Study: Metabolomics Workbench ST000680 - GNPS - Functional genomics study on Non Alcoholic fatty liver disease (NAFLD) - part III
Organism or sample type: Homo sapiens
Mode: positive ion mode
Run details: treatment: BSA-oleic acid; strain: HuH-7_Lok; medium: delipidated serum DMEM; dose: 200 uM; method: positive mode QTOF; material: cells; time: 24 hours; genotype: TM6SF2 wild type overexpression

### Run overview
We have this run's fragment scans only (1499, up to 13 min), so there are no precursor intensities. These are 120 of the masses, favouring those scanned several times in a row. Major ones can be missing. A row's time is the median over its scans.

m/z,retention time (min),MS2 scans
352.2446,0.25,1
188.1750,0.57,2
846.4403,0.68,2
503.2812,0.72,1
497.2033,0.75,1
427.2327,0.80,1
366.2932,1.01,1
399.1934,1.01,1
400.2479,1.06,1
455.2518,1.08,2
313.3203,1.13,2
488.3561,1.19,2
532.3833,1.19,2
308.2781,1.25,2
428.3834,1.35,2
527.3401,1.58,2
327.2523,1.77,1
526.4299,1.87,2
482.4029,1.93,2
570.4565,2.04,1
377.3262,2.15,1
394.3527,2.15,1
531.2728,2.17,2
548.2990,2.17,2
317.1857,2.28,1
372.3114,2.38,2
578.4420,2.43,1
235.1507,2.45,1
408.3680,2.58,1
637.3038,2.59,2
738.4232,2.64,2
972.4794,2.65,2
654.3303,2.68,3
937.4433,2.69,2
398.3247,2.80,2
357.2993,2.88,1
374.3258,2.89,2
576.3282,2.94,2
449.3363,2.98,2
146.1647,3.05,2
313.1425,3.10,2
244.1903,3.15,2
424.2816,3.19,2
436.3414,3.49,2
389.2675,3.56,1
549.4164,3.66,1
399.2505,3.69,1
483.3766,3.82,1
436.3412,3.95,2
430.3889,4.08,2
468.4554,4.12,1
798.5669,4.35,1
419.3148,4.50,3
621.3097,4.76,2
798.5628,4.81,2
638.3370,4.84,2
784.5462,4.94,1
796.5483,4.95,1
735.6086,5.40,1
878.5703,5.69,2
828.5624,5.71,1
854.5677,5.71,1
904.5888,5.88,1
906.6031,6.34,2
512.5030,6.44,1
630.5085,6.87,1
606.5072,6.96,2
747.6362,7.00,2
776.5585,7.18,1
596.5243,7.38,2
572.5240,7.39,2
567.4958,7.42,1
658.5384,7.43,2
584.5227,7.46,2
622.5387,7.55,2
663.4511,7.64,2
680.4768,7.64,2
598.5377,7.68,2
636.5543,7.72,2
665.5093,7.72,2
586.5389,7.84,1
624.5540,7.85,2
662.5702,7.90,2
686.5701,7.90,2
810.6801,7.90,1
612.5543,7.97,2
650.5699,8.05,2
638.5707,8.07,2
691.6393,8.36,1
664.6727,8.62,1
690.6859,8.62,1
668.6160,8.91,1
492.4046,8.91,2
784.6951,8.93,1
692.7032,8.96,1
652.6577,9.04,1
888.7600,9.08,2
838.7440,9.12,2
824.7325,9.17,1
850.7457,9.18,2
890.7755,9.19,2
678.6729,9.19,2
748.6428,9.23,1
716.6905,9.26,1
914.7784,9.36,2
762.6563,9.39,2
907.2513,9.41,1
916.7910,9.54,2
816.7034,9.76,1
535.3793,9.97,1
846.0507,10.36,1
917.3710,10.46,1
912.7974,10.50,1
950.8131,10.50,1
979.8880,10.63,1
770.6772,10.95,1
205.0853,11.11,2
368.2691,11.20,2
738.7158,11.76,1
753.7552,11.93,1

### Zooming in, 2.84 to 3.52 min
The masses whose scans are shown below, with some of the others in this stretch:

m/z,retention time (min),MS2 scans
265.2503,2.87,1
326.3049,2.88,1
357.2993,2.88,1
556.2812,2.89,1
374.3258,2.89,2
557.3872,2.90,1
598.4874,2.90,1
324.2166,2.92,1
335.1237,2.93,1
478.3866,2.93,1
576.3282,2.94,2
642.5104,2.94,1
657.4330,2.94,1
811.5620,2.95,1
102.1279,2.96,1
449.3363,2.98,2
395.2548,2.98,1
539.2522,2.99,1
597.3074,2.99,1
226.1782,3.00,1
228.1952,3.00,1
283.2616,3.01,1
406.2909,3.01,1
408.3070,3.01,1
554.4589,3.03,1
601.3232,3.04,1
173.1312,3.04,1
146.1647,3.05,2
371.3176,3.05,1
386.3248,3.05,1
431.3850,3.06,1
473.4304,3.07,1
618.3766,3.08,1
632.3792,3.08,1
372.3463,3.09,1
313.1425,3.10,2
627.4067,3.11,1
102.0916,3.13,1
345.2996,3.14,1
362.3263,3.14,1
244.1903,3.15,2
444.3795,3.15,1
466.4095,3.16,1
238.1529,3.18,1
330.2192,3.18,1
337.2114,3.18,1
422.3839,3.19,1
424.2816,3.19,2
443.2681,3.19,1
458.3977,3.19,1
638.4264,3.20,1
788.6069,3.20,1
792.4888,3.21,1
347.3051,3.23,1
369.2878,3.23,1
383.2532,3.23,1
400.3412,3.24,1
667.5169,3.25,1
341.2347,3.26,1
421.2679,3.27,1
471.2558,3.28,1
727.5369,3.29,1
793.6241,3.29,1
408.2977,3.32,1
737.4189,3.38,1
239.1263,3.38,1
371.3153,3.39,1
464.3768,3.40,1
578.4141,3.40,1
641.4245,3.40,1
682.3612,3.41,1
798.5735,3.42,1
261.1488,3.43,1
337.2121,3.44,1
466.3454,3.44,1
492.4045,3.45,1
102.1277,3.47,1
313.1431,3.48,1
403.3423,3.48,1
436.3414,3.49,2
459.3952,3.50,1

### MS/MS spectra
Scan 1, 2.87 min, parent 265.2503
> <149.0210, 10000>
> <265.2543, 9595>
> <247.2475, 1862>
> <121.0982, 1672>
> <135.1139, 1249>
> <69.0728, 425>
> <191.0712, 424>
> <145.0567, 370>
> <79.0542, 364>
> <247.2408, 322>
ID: The ion is C18H33O+. This scan alone may not settle the call. Much of the strong signal is not assigned to this ion.

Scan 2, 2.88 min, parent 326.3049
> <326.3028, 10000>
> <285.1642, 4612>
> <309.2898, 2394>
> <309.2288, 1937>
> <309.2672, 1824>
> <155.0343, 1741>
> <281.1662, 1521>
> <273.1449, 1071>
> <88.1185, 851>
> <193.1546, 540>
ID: Tentative composition C20H40NO2+.

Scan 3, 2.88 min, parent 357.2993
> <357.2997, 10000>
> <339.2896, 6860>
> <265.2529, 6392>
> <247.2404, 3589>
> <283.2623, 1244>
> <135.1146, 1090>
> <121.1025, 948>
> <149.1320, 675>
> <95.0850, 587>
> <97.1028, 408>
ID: Lipid MG 18:1 (C21H40O4, [M+H]+); chains and positions are not fixed. Confidence 0.96.
Peak assignments: 357.2997: C21H41O4+ precursor; 339.2896: C21H39O3+ (H2O lost); 283.2623: C18H35O2+ (C3H6O2 lost); 265.2529: C18H33O+ (C3H8O3 lost); 247.2404: C18H31+; 149.1320: C11H17+; 95.0850: C7H11+

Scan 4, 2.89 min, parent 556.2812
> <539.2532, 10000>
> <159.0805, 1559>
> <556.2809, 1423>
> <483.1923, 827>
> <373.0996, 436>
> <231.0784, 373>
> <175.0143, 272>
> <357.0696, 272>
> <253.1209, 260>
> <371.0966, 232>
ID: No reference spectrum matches. Formula candidates: C30H42N3O5S+, score 0.35. Neutral losses: NH3 to 539.2532.

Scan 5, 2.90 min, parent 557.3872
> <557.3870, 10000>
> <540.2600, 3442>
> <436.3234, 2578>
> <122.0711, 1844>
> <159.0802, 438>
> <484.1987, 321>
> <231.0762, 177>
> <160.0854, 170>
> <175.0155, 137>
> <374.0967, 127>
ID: Likely formula C32H53N4O2S ([M]+, ion C32H53N4O2S+). Confidence 0.80. Likely class: Diazines.
Candidates for C32H53N4O2S [M]+, with the chance of each: CCCCCCCCC=CCCCCCCCCCC(=O)OCCc1sc[n+](Cc2cnc(C)nc2N)c1C (in silico): 11%; CCCCCCCCC=CCCCCCCCCCC(=O)Nc1nc(C)ncc1C[n+]1csc(CCO)c1C (in silico): 8%; none of these: 81%
Peak assignments: 557.3870: C32H53N4O2S+ precursor; 159.0802: C11H11O+; 122.0711: C6H8N3+

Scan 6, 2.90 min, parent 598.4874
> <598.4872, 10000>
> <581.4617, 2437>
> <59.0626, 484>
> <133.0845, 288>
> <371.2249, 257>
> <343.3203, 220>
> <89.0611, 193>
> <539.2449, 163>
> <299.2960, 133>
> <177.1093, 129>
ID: Likely formula C31H64O9 ([M+NH4]+, ion C31H68NO9+). This scan alone may not settle the call. Confidence 0.82.
Candidates for C31H64O9 [M+NH4]+, with the chance of each: CCCCCCCCCCCCCCCOCCOCCOCCOCCOCCOCCOCCOCCO: 37%; CC(C)CCCC(C)CCCC(C)CCOCCOCCOCCOCCOCCOCCOCCOCCO: 3%; none of these: 60%
Peak assignments: 598.4872: C31H68NO9+ precursor; 581.4617: C31H65O9+ (NH3 lost); 371.2249: C16H35O9+; 299.2960: C19H39O2+

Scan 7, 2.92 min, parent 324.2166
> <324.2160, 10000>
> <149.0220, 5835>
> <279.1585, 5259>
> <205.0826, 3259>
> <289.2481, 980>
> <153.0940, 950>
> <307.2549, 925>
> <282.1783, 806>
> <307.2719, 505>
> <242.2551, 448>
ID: Tentative composition C18H30NO4+. This scan alone may not settle the call. Confidence 0.89.
Peak assignments: 324.2160: C18H30NO4+ precursor; 279.1585: C16H23O4+ (C2H7N lost); 149.0220: C8H5O3+

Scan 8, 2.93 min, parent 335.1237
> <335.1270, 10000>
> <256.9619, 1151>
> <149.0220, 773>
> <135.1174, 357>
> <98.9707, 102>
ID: Tentative composition C19H20NaO4+.

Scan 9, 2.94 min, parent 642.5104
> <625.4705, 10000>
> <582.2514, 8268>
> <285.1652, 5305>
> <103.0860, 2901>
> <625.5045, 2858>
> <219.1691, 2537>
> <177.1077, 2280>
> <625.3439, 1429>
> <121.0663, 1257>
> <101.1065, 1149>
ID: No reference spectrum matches. No confident formula. By mass alone: 103.0860 C4H11N2O+, 101.1065 C5H13N2+.

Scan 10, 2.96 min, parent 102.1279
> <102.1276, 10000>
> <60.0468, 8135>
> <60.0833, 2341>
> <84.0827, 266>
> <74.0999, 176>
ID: Tentative composition C6H16N+.

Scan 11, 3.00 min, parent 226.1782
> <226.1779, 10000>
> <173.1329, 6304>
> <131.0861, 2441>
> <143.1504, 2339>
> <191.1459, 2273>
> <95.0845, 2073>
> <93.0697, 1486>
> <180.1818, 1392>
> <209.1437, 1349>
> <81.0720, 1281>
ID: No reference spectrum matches. No confident formula. By mass alone: 93.0697 C7H9+.

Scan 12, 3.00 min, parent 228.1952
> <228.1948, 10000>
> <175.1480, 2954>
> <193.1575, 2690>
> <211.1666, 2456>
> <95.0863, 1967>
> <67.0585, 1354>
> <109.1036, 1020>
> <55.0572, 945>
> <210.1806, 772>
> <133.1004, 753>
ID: The ion is C13H26NO2+. This scan alone may not settle the call.

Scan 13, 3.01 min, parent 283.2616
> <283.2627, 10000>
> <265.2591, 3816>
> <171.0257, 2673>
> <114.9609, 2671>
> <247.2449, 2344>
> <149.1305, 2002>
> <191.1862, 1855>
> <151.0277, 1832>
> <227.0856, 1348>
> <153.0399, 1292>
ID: Tentative composition C18H35O2+.

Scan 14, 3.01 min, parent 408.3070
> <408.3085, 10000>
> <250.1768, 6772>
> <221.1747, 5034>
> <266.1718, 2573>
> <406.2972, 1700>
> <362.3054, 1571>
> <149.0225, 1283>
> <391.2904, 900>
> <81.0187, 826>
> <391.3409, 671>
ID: Tentative composition C24H42NO4+. This scan alone may not settle the call.

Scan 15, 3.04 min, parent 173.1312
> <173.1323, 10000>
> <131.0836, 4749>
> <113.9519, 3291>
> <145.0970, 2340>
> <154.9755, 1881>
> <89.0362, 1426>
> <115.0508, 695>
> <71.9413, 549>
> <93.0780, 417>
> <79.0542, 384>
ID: Tentative composition C13H17+. This scan alone may not settle the call.

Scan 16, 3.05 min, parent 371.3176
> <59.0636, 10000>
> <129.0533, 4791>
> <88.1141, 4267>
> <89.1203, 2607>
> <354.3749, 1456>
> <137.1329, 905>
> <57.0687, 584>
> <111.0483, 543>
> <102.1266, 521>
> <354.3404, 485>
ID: Reads as siloxane background ion. This scan alone may not settle the call. Confidence 0.88.

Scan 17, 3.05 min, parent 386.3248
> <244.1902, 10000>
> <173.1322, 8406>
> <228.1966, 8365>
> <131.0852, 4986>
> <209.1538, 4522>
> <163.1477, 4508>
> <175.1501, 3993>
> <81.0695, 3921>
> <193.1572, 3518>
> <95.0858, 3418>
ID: Tentative composition C22H44NO4+. This scan alone may not settle the call. Confidence 0.78.
Peak assignments: 244.1902: C13H26NO3+; 228.1966: C13H26NO2+; 209.1538: C13H21O2+; 193.1572: C13H21O+; 173.1322: C13H17+; 163.1477: C12H19+; 131.0852: C10H11+; 95.0858: C7H11+; 81.0695: C6H9+

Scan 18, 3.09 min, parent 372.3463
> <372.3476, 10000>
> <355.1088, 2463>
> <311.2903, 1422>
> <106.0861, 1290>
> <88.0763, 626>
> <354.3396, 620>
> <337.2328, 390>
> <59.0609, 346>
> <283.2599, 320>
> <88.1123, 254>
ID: Likely formula C22H45NO3 ([M+H]+, ion C22H46NO3+).

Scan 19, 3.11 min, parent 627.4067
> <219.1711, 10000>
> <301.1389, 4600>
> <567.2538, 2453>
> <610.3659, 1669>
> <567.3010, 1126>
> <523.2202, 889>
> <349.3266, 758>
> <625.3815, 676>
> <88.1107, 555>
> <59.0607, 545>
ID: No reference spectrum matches. No confident formula. By mass alone: 88.1107 C5H14N+, 59.0607 C2H7N2+.

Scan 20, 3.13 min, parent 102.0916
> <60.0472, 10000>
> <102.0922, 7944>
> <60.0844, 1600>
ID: Tentative composition C5H12NO+.

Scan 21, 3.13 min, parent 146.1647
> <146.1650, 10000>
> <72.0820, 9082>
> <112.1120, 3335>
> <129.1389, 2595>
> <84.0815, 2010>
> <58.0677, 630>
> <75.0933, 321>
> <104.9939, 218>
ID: The ion is C7H20N3+. This scan alone may not settle the call.

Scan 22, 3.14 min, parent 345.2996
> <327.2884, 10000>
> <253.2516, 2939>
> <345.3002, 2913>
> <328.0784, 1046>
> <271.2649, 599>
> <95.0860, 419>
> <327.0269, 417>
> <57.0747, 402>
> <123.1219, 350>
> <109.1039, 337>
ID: Likely formula C20H40O4 ([M+H]+, ion C20H41O4+). Confidence 0.87. Likely class: Glycerolipids. This scan alone may not settle the call.
Peak assignments: 345.3002: C20H41O4+ precursor; 327.2884: C20H39O3+ (H2O lost); 271.2649: C17H35O2+ (C3H6O2 lost); 253.2516: C17H33O+ (C3H8O3 lost); 95.0860: C7H11+

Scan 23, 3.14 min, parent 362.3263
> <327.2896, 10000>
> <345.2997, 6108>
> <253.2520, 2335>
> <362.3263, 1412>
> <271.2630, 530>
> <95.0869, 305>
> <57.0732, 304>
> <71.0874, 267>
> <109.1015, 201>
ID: Elutes with scan 22, and the two masses fit one molecule, C20H40O4, as [M+H]+ there and [M+NH4]+ here. Probably MG 17:0, C20H40O4, as [M+NH4]+. Confidence 0.83.
Peak assignments: 362.3263: C20H44NO4+ precursor; 345.2997: C20H41O4+ (NH3 lost); 327.2896: C20H39O3+ (H2O + NH3 lost); 271.2630: C17H35O2+ (C3H9NO2 lost); 253.2520: C17H33O+

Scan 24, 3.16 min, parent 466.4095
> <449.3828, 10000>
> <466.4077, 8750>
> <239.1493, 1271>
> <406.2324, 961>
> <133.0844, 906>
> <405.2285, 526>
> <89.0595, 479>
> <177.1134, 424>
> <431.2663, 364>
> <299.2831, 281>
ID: Likely formula C25H52O6 ([M+NH4]+, ion C25H56NO6+). Confidence 0.92. Likely class: Organooxygen compounds. This scan alone may not settle the call.
Candidates for C25H52O6 [M+NH4]+, with the chance of each: CCCCCCCCCCCCCCCOCCOCCOCCOCCOCCO: 48%; none of these: 52%
Peak assignments: 466.4077: C25H56NO6+ precursor; 449.3828: C25H53O6+ (NH3 lost); 239.1493: C10H23O6+

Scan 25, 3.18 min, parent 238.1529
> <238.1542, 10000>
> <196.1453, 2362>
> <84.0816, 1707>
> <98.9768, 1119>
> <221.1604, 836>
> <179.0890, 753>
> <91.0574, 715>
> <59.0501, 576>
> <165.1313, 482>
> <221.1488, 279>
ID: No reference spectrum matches. No confident formula. By mass alone: 84.0816 C5H10N+, 59.0501 C3H7O+.

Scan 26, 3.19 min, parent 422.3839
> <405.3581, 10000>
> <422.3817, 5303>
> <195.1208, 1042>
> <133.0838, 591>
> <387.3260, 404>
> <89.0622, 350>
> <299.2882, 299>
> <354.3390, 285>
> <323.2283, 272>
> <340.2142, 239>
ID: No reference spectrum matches. No confident formula. Neutral losses: NH3 to 405.3581.

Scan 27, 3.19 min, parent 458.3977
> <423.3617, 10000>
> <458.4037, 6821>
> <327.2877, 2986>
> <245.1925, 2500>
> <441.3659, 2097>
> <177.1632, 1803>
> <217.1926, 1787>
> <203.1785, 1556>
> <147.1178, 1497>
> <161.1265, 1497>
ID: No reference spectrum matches. Formula candidates: C30H52NO2+, score 0.83. Top candidate: [M+H]+ of C30H51NO2. Under C30H52NO2+: fragment formulas: 423.3617 C30H47O+, 203.1785 C15H23+, 177.1632 C13H21+, 147.1178 C11H15+. Neutral losses: H2O + NH3 to 423.3617.

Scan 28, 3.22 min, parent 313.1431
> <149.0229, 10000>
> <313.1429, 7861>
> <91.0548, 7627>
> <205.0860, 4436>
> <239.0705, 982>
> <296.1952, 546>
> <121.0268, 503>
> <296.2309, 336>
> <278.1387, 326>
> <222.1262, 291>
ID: Likely Benzyl butyl phthalate, CCCCOC(=O)c1ccccc1C(=O)OCc1ccccc1 or a close isomer (C19H20O4, [M+H]+). Confidence 0.81. Likely class: Benzene and substituted derivatives.
Candidates for C19H20O4 [M+H]+, with the chance of each: Benzyl butyl phthalate, CCCCOC(=O)c1ccccc1C(=O)OCc1ccccc1: 48%; none of these: 52%
Peak assignments: 313.1429: C19H21O4+ precursor; 239.0705: C15H11O3+ (C4H10O lost); 205.0860: C12H13O3+; 149.0229: C8H5O3+; 91.0548: C7H7+

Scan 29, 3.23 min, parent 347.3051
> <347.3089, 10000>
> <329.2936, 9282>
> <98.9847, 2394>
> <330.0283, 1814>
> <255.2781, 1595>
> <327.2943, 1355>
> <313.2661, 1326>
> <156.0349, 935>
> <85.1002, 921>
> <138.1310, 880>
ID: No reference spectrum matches. Formula candidates: C22H39N2O+, score 0.92. Top candidate: [M+H]+ of C22H38N2O. Under C22H39N2O+: assigned ions: 329.2936 C22H37N2+, 255.2781 C16H35N2+, 85.1002 C6H13+. Neutral losses: H2O to 329.2936.

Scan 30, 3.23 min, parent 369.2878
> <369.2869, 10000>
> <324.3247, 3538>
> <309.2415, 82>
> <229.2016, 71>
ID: Tentative composition C20H43NaO2P+. Another ion of the same compound would help confirm this.

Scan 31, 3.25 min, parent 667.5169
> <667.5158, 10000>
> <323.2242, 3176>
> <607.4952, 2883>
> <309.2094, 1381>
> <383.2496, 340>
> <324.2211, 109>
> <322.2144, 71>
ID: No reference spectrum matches. Formula candidates: C36H77O6P2+, score 0.17. Neutral losses: C2H4O2 to 607.4952.

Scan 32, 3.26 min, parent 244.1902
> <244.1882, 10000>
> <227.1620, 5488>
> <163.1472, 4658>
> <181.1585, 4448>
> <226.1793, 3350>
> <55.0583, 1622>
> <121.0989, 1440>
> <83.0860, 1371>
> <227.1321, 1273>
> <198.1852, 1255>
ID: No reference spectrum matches. No confident formula. Neutral losses: H2O to 226.1793, CH2O2 to 198.1852. By mass alone: 83.0860 C6H11+.

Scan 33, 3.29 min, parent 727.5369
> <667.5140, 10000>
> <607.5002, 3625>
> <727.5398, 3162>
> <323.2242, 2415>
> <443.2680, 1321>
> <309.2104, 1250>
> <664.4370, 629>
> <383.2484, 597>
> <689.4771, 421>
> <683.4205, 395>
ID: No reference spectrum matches. Formula candidates: C40H76N2O7P+, score 0.12. Neutral losses: C2H4O2 to 667.5140.

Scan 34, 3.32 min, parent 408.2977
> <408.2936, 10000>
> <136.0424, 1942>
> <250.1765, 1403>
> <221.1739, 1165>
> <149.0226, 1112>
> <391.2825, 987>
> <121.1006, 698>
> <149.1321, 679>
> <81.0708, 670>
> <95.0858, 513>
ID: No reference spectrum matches. No confident formula. By mass alone: 149.1321 C11H17+, 121.1006 C9H13+, 95.0858 C7H11+, 81.0708 C6H9+.

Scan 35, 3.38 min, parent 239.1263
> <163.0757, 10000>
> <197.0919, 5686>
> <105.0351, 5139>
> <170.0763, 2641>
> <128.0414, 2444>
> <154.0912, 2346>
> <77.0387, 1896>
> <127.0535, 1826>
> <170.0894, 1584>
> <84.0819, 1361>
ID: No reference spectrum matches. No confident formula. By mass alone: 84.0819 C5H10N+, 77.0387 C6H5+.

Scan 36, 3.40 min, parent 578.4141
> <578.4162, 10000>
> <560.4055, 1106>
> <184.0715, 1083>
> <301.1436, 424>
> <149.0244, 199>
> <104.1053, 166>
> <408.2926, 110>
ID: Likely formula C30H60NO7P ([M+H]+, ion C30H61NO7P+). Confidence 0.92. Likely class: Glycerophospholipids.
Peak assignments: 578.4162: C30H61NO7P+ precursor; 560.4055: C30H59NO6P+ (H2O lost); 149.0244: C8H5O3+

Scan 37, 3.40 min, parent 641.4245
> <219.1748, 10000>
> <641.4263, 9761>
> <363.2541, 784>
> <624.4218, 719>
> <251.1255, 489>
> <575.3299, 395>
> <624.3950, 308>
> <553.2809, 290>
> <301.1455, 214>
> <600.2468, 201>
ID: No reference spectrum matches. Formula candidates: C36H57N4O6+, score 0.18.

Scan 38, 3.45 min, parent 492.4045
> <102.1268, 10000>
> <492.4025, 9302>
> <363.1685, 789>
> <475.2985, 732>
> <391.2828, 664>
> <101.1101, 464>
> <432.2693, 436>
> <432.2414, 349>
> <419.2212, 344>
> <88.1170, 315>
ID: Tentative composition C30H54NO4+. This scan alone may not settle the call. Confidence 0.80.
Peak assignments: 492.4025: C30H54NO4+ precursor; 391.2828: C24H39O4+

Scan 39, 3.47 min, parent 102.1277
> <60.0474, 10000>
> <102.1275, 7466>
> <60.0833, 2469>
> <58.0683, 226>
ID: Tentative composition C6H16N+.

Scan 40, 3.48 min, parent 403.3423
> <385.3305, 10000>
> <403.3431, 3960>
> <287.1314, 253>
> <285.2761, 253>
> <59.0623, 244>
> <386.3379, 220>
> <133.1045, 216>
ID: Likely formula C23H46O5 ([M+H]+, ion C23H47O5+). This scan alone may not settle the call. Confidence 0.87.
Candidates for C23H46O5 [M+H]+, with the chance of each: [3-hydroxy-2,2-bis(hydroxymethyl)propyl] octadecanoate, CCCCCCCCCCCCCCCCCC(=O)OCC(CO)(CO)CO: 13%; CC(CCC(C(=O)OCC(CO)(CO)CO)C(C)CC(C)(C)C)CC(C)(C)C: 3%; none of these: 84%
Peak assignments: 403.3431: C23H47O5+ precursor; 385.3305: C23H45O4+ (H2O lost)

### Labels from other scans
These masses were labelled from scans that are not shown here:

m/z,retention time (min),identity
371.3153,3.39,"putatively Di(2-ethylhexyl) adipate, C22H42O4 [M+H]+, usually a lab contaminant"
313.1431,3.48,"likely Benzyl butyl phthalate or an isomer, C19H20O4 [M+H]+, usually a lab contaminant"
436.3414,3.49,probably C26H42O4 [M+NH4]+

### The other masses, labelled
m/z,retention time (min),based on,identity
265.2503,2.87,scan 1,probably C18H33O+ (the spectrum may be mixed)
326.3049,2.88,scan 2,tentatively C20H40NO2+
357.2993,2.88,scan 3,"MG 18:1, C21H40O4 [M+H]+"
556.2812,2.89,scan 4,unlabelled
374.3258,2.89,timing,probably [M+NH4]+ of the molecule that gives 357.2993 (MG 18:1)
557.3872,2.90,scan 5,probably C32H53N4O2S [M]+
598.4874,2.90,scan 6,probably C31H64O9 [M+NH4]+
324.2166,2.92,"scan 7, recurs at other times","tentatively C18H30NO4+ (perhaps background, or a peak's tail)"
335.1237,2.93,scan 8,tentatively C19H20NaO4+
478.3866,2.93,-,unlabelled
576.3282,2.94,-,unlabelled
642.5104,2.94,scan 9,unlabelled
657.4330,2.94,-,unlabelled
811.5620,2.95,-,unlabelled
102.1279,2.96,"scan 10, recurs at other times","tentatively C6H16N+ (perhaps background, or a peak's tail)"
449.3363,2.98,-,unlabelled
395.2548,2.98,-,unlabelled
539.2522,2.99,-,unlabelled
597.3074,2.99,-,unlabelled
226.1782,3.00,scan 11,unlabelled
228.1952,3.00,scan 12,probably C13H26NO2+
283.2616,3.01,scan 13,tentatively C18H35O2+
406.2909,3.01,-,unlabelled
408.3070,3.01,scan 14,tentatively C24H42NO4+
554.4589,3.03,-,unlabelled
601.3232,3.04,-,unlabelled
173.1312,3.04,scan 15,tentatively C13H17+
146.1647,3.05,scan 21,probably C7H20N3+
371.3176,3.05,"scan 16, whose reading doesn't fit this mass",unlabelled
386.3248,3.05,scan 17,tentatively C22H44NO4+
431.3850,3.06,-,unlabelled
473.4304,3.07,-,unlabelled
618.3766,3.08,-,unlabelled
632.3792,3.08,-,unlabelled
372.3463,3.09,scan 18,probably C22H45NO3 [M+H]+
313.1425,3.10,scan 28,"likely Benzyl butyl phthalate or an isomer, C19H20O4 [M+H]+, usually a lab contaminant"
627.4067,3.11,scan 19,unlabelled
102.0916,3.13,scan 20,tentatively C5H12NO+
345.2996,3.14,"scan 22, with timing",probably [M+H]+ of the molecule that gives 362.3263 (likely MG 17:0)
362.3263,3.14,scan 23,"likely MG 17:0, C20H40O4 [M+NH4]+"
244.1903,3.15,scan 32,unlabelled
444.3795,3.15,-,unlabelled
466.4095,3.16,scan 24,probably C25H52O6 [M+NH4]+
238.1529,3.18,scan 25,unlabelled
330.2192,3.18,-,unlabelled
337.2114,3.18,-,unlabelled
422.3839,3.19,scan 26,unlabelled
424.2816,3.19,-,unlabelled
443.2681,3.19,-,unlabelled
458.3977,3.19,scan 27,unlabelled
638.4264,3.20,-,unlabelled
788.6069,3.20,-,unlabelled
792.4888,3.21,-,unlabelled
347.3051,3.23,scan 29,unlabelled
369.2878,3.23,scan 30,tentatively C20H43NaO2P+
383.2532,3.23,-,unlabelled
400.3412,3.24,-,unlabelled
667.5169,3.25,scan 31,unlabelled
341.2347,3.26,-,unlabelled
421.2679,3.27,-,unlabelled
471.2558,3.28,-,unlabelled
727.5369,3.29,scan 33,unlabelled
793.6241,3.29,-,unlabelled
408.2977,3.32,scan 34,unlabelled
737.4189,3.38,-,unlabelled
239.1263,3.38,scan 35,unlabelled
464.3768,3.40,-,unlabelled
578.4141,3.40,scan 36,probably C30H60NO7P [M+H]+
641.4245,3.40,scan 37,unlabelled
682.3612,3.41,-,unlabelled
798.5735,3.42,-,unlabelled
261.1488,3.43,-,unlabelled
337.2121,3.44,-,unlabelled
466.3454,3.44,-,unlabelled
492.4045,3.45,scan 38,tentatively C30H54NO4+
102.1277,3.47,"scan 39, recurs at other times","tentatively C6H16N+ (perhaps background, or a peak's tail)"
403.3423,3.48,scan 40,probably C23H46O5 [M+H]+
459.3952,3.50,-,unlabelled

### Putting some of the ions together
- At 2.88 min, 2 masses probably come from one molecule, MG 18:1 (C21H40O4): 357.2993 [M+H]+ and 374.3258 [M+NH4]+.
- At 3.14 min, 2 masses probably come from one molecule, likely MG 17:0 (C20H40O4): 362.3263 [M+NH4]+ and 345.2996 [M+H]+.